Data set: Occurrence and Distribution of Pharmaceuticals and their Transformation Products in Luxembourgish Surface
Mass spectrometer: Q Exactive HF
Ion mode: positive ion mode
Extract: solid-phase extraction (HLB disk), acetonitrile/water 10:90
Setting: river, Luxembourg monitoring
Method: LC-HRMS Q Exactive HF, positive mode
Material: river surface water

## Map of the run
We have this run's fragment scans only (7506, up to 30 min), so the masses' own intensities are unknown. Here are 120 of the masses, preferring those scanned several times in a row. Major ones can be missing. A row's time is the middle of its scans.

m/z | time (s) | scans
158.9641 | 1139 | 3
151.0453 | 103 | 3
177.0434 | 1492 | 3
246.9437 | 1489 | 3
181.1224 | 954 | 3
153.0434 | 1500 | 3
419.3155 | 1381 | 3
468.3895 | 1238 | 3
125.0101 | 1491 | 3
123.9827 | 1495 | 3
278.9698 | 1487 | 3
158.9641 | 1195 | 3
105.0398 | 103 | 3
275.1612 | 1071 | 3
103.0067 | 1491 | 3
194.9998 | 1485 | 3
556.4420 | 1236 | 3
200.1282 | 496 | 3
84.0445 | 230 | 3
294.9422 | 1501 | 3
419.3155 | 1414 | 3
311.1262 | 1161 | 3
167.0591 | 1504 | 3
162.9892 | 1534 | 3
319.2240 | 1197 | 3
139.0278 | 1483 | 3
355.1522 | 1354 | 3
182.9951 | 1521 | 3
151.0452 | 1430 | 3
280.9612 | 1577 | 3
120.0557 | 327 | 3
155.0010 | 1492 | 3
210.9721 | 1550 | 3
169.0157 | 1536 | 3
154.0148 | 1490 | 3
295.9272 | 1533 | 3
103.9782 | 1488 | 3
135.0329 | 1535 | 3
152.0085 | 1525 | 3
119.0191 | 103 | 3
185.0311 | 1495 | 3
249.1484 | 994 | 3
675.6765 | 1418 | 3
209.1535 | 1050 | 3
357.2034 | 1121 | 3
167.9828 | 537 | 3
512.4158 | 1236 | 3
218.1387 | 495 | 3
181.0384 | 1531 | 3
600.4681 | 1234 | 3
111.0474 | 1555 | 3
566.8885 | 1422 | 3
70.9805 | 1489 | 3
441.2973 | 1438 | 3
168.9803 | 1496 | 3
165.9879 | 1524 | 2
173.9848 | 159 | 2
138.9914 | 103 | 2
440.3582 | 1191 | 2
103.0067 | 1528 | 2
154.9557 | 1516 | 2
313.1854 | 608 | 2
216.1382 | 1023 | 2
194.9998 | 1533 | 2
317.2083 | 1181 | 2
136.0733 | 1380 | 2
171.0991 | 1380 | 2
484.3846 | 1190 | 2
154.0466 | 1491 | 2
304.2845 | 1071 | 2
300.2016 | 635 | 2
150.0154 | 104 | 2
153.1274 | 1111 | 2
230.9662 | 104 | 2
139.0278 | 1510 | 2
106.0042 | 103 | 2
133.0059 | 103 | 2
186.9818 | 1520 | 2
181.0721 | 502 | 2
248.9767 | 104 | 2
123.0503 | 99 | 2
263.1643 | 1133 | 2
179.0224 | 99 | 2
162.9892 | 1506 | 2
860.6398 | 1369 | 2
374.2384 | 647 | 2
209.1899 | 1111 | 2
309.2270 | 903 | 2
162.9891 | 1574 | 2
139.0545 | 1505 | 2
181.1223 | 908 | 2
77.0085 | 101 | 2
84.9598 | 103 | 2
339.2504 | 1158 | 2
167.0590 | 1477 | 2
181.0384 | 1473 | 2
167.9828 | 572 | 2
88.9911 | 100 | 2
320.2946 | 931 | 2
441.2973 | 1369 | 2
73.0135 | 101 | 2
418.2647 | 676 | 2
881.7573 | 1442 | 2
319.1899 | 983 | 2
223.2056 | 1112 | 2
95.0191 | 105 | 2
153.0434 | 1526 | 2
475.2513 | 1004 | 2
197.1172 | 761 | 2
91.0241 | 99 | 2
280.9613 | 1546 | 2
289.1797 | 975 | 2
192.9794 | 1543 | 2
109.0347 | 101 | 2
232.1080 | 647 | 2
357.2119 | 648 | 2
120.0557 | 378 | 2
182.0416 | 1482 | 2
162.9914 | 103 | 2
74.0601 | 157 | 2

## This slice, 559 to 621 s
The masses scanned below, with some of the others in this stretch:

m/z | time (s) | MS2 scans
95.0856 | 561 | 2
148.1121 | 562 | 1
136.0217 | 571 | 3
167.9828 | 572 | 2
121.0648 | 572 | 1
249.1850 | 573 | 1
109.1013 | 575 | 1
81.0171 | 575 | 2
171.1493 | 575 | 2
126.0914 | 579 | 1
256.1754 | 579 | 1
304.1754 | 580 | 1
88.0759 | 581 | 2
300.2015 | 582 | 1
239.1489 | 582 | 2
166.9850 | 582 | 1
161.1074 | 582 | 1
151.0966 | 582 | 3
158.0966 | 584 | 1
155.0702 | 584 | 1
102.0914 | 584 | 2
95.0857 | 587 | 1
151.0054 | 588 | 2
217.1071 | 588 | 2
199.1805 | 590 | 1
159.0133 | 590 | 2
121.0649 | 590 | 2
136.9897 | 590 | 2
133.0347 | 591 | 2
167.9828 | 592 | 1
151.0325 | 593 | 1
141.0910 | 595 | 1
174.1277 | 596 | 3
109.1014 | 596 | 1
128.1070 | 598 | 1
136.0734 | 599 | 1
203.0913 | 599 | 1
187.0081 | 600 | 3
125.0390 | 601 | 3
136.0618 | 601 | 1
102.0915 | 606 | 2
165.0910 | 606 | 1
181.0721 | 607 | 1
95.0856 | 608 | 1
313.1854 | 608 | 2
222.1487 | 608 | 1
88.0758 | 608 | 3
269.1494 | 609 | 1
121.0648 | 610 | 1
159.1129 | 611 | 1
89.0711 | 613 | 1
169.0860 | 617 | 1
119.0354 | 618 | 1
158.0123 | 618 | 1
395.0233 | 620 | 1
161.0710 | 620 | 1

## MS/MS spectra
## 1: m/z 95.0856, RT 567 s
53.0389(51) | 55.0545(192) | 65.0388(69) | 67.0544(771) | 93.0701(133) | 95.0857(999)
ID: Composition C7H11+; not identified further.

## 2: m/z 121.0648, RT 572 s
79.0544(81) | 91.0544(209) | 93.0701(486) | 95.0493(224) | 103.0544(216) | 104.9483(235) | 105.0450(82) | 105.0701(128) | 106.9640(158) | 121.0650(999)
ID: Composition C8H9O+; not identified further.

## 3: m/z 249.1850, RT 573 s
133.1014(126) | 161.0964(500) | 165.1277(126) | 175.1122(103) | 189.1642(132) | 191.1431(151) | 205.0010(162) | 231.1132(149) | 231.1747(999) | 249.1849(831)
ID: Ion C16H25O2+, likely [M+H]+ of C16H24O2; structure open.

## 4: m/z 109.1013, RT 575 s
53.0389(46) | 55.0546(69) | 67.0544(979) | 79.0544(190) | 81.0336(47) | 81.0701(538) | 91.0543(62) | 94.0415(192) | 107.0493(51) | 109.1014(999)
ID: Composition C8H13+; not identified further.

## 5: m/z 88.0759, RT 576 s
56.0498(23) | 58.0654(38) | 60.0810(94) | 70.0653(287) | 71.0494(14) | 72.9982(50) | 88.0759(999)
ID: Ion C4H10NO+, likely [M+H]+ of C4H9NO; structure open.
Ranked candidates for C4H9NO [M+H]+: 2-methylazetidin-2-ol, CC1(O)CCN1 (0.04); 3-aminobut-3-en-2-ol, C=C(N)C(C)O (0.04); 1-imino-2-methylpropan-2-ol, CC(C)(O)C=N (0.03); other (0.89)

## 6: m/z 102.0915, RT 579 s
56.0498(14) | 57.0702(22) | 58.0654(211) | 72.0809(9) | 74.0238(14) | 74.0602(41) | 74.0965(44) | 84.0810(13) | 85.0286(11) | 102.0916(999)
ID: Composition C5H12NO+; not identified further.

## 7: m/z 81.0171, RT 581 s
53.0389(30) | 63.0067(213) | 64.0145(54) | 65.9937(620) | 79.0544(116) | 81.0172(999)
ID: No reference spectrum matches. No formula scored well. Neutral losses: H2O to 63.0067.

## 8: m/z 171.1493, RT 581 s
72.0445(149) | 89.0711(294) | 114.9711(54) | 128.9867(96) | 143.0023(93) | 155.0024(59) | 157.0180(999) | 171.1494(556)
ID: Peaks explained: 89.0711 C3H9N2O+, 72.0445 C3H6NO+. Ion formula probably C9H19N2O+. Some main peaks are unassigned, so the spectrum may be mixed.

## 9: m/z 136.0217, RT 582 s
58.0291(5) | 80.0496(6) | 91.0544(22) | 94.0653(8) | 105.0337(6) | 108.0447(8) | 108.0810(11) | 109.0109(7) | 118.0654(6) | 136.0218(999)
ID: Ion formula probably C7H6NS+.

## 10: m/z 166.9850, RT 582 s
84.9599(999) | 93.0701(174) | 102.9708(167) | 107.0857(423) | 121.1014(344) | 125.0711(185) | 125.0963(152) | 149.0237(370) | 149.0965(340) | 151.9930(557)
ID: Reads as inorganic or metal-containing ion. A better scan would help confirm this.

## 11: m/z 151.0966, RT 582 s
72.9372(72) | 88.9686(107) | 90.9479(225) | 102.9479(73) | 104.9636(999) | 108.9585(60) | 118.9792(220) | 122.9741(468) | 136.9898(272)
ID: Ion C6H15O4+, likely [M+H]+ of C6H14O4; structure open. Some main peaks are unassigned, so the spectrum may be mixed.

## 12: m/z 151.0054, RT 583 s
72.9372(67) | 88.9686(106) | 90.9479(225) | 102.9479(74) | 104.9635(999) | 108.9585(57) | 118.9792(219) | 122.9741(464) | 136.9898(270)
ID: Reads as inorganic or metal-containing ion.

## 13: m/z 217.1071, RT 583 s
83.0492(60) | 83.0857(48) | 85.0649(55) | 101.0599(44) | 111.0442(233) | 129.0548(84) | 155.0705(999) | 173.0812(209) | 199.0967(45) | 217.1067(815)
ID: Assigned ions: 173.0812 C8H13O4+, 155.0705 C8H11O3+, 129.0548 C6H9O3+, 111.0442 C6H7O2+, 85.0649 C5H9O+, 83.0492 C5H7O+. Composition C10H17O5+; not identified further.

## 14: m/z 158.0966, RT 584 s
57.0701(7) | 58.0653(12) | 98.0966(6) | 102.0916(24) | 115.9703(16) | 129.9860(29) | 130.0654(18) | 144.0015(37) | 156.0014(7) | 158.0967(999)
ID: Ion formula probably C11H12N+. A better scan would help confirm this.

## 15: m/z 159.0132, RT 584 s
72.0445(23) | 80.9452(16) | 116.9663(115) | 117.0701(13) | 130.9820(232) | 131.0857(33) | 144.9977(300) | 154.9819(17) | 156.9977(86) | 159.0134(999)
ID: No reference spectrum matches. No formula scored well. Neutral losses: C2H4 to 130.9820, C3H6 to 116.9663.

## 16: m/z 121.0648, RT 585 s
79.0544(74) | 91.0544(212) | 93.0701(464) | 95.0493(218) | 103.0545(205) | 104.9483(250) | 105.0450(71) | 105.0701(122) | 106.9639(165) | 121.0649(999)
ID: Assigned ions: 95.0493 C6H7O+, 93.0701 C7H9+, 91.0544 C7H7+. Composition C8H9O+; not identified further.

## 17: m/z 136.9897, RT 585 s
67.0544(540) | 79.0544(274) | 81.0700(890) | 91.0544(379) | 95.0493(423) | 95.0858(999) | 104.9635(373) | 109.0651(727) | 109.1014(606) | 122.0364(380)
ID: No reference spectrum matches. No formula scored well. Neutral losses: CH4O to 104.9635.

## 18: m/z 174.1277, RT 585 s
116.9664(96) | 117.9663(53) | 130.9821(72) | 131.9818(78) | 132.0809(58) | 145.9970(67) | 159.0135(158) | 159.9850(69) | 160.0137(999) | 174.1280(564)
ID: Ion formula probably C12H16N+. Another ion of the same compound would help confirm this. Some main peaks are unassigned, so the spectrum may be mixed.

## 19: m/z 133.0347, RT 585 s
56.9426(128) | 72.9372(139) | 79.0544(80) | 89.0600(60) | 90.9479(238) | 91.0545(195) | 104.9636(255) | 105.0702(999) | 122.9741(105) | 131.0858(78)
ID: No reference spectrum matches. No formula scored well.

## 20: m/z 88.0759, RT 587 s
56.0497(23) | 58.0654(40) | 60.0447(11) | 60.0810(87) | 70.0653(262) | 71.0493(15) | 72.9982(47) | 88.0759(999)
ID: Fragments: 71.0493 C4H7O+, 70.0653 C4H8N+, 60.0810 C3H10N+, 60.0447 C2H6NO+, 58.0654 C3H8N+, 56.0497 C3H6N+. Composition C4H10NO+; not identified further.

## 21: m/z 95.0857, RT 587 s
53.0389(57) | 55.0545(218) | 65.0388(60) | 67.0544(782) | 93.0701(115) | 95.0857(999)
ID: Composition C7H11+; not identified further.

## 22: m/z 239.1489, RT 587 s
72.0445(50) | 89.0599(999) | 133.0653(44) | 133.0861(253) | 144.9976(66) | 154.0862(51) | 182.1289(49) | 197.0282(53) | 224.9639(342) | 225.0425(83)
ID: Fragment formulas: 133.0861 C6H13O3+, 89.0599 C4H9O2+. Tentatively pentaethylene glycol, OCCOCCOCCOCCOCCO (C10H22O6, [M+H]+). Class: Organooxygen compounds.
Ranked candidates for C10H22O6 [M+H]+: pentaethylene glycol, OCCOCCOCCOCCOCCO (0.50); 2-[2-[1-[2-(2-hydroxyethoxy)ethoxy]ethoxy]ethoxy]ethanol, CC(OCCOCCO)OCCOCCO (0.05); other (0.45)

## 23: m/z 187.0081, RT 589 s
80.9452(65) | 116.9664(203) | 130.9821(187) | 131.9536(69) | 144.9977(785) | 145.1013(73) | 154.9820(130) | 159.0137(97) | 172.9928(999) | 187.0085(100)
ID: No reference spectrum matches. No formula scored well. Neutral losses: CH4O to 154.9820, C2H2O to 144.9977.

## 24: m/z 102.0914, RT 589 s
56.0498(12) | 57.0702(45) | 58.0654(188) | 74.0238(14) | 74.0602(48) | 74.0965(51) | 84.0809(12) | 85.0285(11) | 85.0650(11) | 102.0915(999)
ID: Fragments: 84.0809 C5H10N+, 74.0965 C4H12N+, 74.0602 C3H8NO+, 58.0654 C3H8N+, 57.0702 C4H9+, 56.0498 C3H6N+. Composition C5H12NO+; not identified further.

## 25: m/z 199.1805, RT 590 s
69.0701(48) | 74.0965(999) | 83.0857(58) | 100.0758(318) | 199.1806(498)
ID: Assigned product ions: 100.0758 C5H10NO+, 83.0857 C6H11+, 74.0965 C4H12N+, 69.0701 C5H9+. [M+H]+ of C11H22N2O; a weak lead is 3-cyclohexyl-1,1-diethylurea, CCN(CC)C(=O)NC1CCCCC1 or something close to it. Class: Organic carbonic acids and derivatives.
Ranked candidates for C11H22N2O [M+H]+: 3-cyclohexyl-1,1-diethylurea, CCN(CC)C(=O)NC1CCCCC1 (0.28); other (0.72)

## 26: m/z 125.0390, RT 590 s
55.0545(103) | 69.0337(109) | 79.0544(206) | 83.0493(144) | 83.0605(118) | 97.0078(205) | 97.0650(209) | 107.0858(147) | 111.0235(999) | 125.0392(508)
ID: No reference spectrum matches. No formula scored well. Neutral losses: C2H4 to 97.0078.

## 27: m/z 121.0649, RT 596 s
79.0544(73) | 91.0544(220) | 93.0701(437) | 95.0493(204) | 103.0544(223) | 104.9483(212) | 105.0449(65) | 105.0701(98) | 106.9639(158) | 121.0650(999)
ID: Assigned ions: 103.0544 C8H7+, 93.0701 C7H9+. Composition C8H9O+; not identified further.

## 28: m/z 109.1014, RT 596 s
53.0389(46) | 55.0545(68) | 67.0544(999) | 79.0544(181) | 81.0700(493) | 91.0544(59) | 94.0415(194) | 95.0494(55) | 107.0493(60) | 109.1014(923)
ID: Composition C8H13+; not identified further.

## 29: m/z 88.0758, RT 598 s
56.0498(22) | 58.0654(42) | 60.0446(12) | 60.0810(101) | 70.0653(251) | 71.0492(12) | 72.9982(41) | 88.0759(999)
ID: Ion C4H10NO+, likely [M+H]+ of C4H9NO; structure open.
Ranked candidates for C4H9NO [M+H]+: 2-methylazetidin-2-ol, CC1(O)CCN1 (0.04); 3-aminobut-3-en-2-ol, C=C(N)C(C)O (0.04); 1-imino-2-methylpropan-2-ol, CC(C)(O)C=N (0.03); other (0.89)

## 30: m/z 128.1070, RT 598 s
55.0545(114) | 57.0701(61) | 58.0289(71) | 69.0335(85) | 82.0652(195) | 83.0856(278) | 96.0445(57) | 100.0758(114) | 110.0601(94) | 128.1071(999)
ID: Composition C7H14NO+; not identified further.
Ranked candidates for C7H13NO [M+H]+: N-Cyclohexylformamide, O=CNC1CCCCC1 (0.21); other (0.79)

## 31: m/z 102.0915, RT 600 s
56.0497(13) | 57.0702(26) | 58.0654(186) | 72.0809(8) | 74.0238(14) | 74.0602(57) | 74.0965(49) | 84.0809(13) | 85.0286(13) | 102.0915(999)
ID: Composition C5H12NO+; not identified further.

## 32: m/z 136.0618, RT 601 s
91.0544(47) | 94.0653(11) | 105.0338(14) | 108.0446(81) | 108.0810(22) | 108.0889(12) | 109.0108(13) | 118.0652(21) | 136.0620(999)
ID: Ion formula probably C5H6N5+.

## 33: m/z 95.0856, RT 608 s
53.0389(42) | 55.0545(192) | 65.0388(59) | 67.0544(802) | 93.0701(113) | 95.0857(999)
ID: Composition C7H11+; not identified further.

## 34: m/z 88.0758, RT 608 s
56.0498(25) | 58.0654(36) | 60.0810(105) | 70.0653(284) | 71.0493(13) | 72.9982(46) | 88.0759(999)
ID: Ion C4H10NO+, likely [M+H]+ of C4H9NO; structure open.
Ranked candidates for C4H9NO [M+H]+: 2-methylazetidin-2-ol, CC1(O)CCN1 (0.04); 3-aminobut-3-en-2-ol, C=C(N)C(C)O (0.04); 1-imino-2-methylpropan-2-ol, CC(C)(O)C=N (0.03); other (0.89)

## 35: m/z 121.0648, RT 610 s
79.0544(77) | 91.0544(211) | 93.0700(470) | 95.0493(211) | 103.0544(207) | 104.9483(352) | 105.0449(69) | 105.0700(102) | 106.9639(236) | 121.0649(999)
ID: Fragments: 95.0493 C6H7O+, 93.0700 C7H9+, 91.0544 C7H7+. Composition C8H9O+; not identified further.

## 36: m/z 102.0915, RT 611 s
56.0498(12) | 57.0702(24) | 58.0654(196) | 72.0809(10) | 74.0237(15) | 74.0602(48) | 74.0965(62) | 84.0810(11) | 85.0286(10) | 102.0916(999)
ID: Composition C5H12NO+; not identified further.

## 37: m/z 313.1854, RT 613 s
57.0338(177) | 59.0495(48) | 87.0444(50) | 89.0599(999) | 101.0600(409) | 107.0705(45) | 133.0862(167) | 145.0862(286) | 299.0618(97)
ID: Fragments: 145.0862 C7H13O3+, 101.0600 C5H9O2+, 89.0599 C4H9O2+. Ion C13H29O8+, likely [M+H]+ of C13H28O8; structure open. Class: Glycerolipids.
Ranked candidates for C13H28O8 [M+H]+: OCCOCCOCCOCC(O)COCCOCCO (in silico) (0.13); OCCOCCOCCOCC(CO)OCCOCCO (0.08); OCCOCCOCC(COCCO)OCCOCCO (0.04); pentaerythritol ethoxylate (3/4 EO/OH), OCCOCC(COCCO)(COCCO)COCCO (0.03); other (0.72)

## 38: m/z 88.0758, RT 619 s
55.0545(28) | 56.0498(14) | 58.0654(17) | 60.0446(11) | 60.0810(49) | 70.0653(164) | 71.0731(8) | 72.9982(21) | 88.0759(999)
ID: Ion C4H10NO+, likely [M+H]+ of C4H9NO; structure open.
Ranked candidates for C4H9NO [M+H]+: Isobutyramide, CC(C)C(N)=O (0.22); 1-hydroxy-2,2-dimethylaziridine, CC1(C)CN1O (0.10); butanal oxime, CCCC=NO (0.09); 1-imino-2-methylpropan-2-ol, CC(C)(O)C=N (0.08); 2-(1-Aziridinyl)ethanol, OCCN1CC1 (0.04); other (0.47)

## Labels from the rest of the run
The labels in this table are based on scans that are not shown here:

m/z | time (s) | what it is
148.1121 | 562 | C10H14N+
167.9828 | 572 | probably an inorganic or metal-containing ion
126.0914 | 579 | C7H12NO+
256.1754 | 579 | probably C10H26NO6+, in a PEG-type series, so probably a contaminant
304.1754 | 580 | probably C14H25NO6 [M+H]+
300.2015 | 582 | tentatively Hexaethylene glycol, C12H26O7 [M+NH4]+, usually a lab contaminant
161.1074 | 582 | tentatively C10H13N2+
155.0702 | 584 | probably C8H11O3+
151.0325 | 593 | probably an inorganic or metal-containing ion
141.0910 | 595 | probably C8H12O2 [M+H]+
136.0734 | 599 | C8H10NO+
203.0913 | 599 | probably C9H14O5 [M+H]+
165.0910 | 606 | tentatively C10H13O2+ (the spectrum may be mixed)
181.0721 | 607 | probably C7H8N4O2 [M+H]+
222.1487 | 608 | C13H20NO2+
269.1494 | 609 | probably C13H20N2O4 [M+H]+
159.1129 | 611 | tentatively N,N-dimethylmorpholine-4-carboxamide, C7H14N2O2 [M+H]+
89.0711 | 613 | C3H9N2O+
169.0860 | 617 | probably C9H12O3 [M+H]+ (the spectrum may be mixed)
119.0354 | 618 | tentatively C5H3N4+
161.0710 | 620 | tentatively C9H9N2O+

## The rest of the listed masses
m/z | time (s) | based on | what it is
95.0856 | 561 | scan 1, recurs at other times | C7H11+ (perhaps background, or a peak's tail)
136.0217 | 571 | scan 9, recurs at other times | tentatively C7H6NS+ (perhaps background, or a peak's tail)
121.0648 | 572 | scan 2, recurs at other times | C8H9O+ (perhaps background, or a peak's tail)
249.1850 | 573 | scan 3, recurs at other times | probably C16H24O2 [M+H]+ (perhaps background, or a peak's tail)
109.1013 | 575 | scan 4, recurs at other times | C8H13+ (perhaps background, or a peak's tail)
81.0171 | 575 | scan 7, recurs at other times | unknown (perhaps background, or a peak's tail)
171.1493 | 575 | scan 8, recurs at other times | tentatively C9H19N2O+ (the spectrum may be mixed) (perhaps background, or a peak's tail)
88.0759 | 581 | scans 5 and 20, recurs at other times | probably C4H9NO [M+H]+ (perhaps background, or a peak's tail)
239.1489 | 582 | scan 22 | tentatively pentaethylene glycol, C10H22O6 [M+H]+, usually a lab contaminant
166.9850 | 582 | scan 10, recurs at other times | probably an inorganic or metal-containing ion (perhaps background, or a peak's tail)
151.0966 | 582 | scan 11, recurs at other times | probably C6H14O4 [M+H]+ (the spectrum may be mixed) (perhaps background, or a peak's tail)
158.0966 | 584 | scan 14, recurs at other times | tentatively C11H12N+ (perhaps background, or a peak's tail)
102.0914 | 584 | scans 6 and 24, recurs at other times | C5H12NO+ (perhaps background, or a peak's tail)
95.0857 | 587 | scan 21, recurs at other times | C7H11+ (perhaps background, or a peak's tail)
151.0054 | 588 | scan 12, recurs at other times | probably an inorganic or metal-containing ion (perhaps background, or a peak's tail)
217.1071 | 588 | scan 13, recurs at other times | C10H17O5+ (perhaps background, or a peak's tail)
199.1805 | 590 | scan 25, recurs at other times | tentatively 3-cyclohexyl-1,1-diethylurea or an isomer, C11H22N2O [M+H]+ (perhaps background, or a peak's tail)
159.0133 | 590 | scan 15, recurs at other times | unknown (perhaps background, or a peak's tail)
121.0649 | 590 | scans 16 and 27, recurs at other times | C8H9O+ (perhaps background, or a peak's tail)
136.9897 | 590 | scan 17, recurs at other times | unknown (perhaps background, or a peak's tail)
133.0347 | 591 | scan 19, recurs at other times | unknown (perhaps background, or a peak's tail)
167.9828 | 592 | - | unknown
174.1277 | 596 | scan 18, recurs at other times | tentatively C12H16N+ (the spectrum may be mixed) (perhaps background, or a peak's tail)
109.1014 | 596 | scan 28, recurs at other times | C8H13+ (perhaps background, or a peak's tail)
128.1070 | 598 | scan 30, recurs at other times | C7H14NO+ (perhaps background, or a peak's tail)
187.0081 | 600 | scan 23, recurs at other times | unknown (perhaps background, or a peak's tail)
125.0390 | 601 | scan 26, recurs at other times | unknown (perhaps background, or a peak's tail)
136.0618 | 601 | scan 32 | tentatively C5H6N5+
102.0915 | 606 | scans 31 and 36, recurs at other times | C5H12NO+ (perhaps background, or a peak's tail)
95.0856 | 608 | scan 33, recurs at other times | C7H11+ (perhaps background, or a peak's tail)
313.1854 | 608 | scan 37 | probably C13H28O8 [M+H]+
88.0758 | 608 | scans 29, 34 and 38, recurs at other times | probably C4H9NO [M+H]+ (perhaps background, or a peak's tail)
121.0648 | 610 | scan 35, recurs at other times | C8H9O+ (perhaps background, or a peak's tail)
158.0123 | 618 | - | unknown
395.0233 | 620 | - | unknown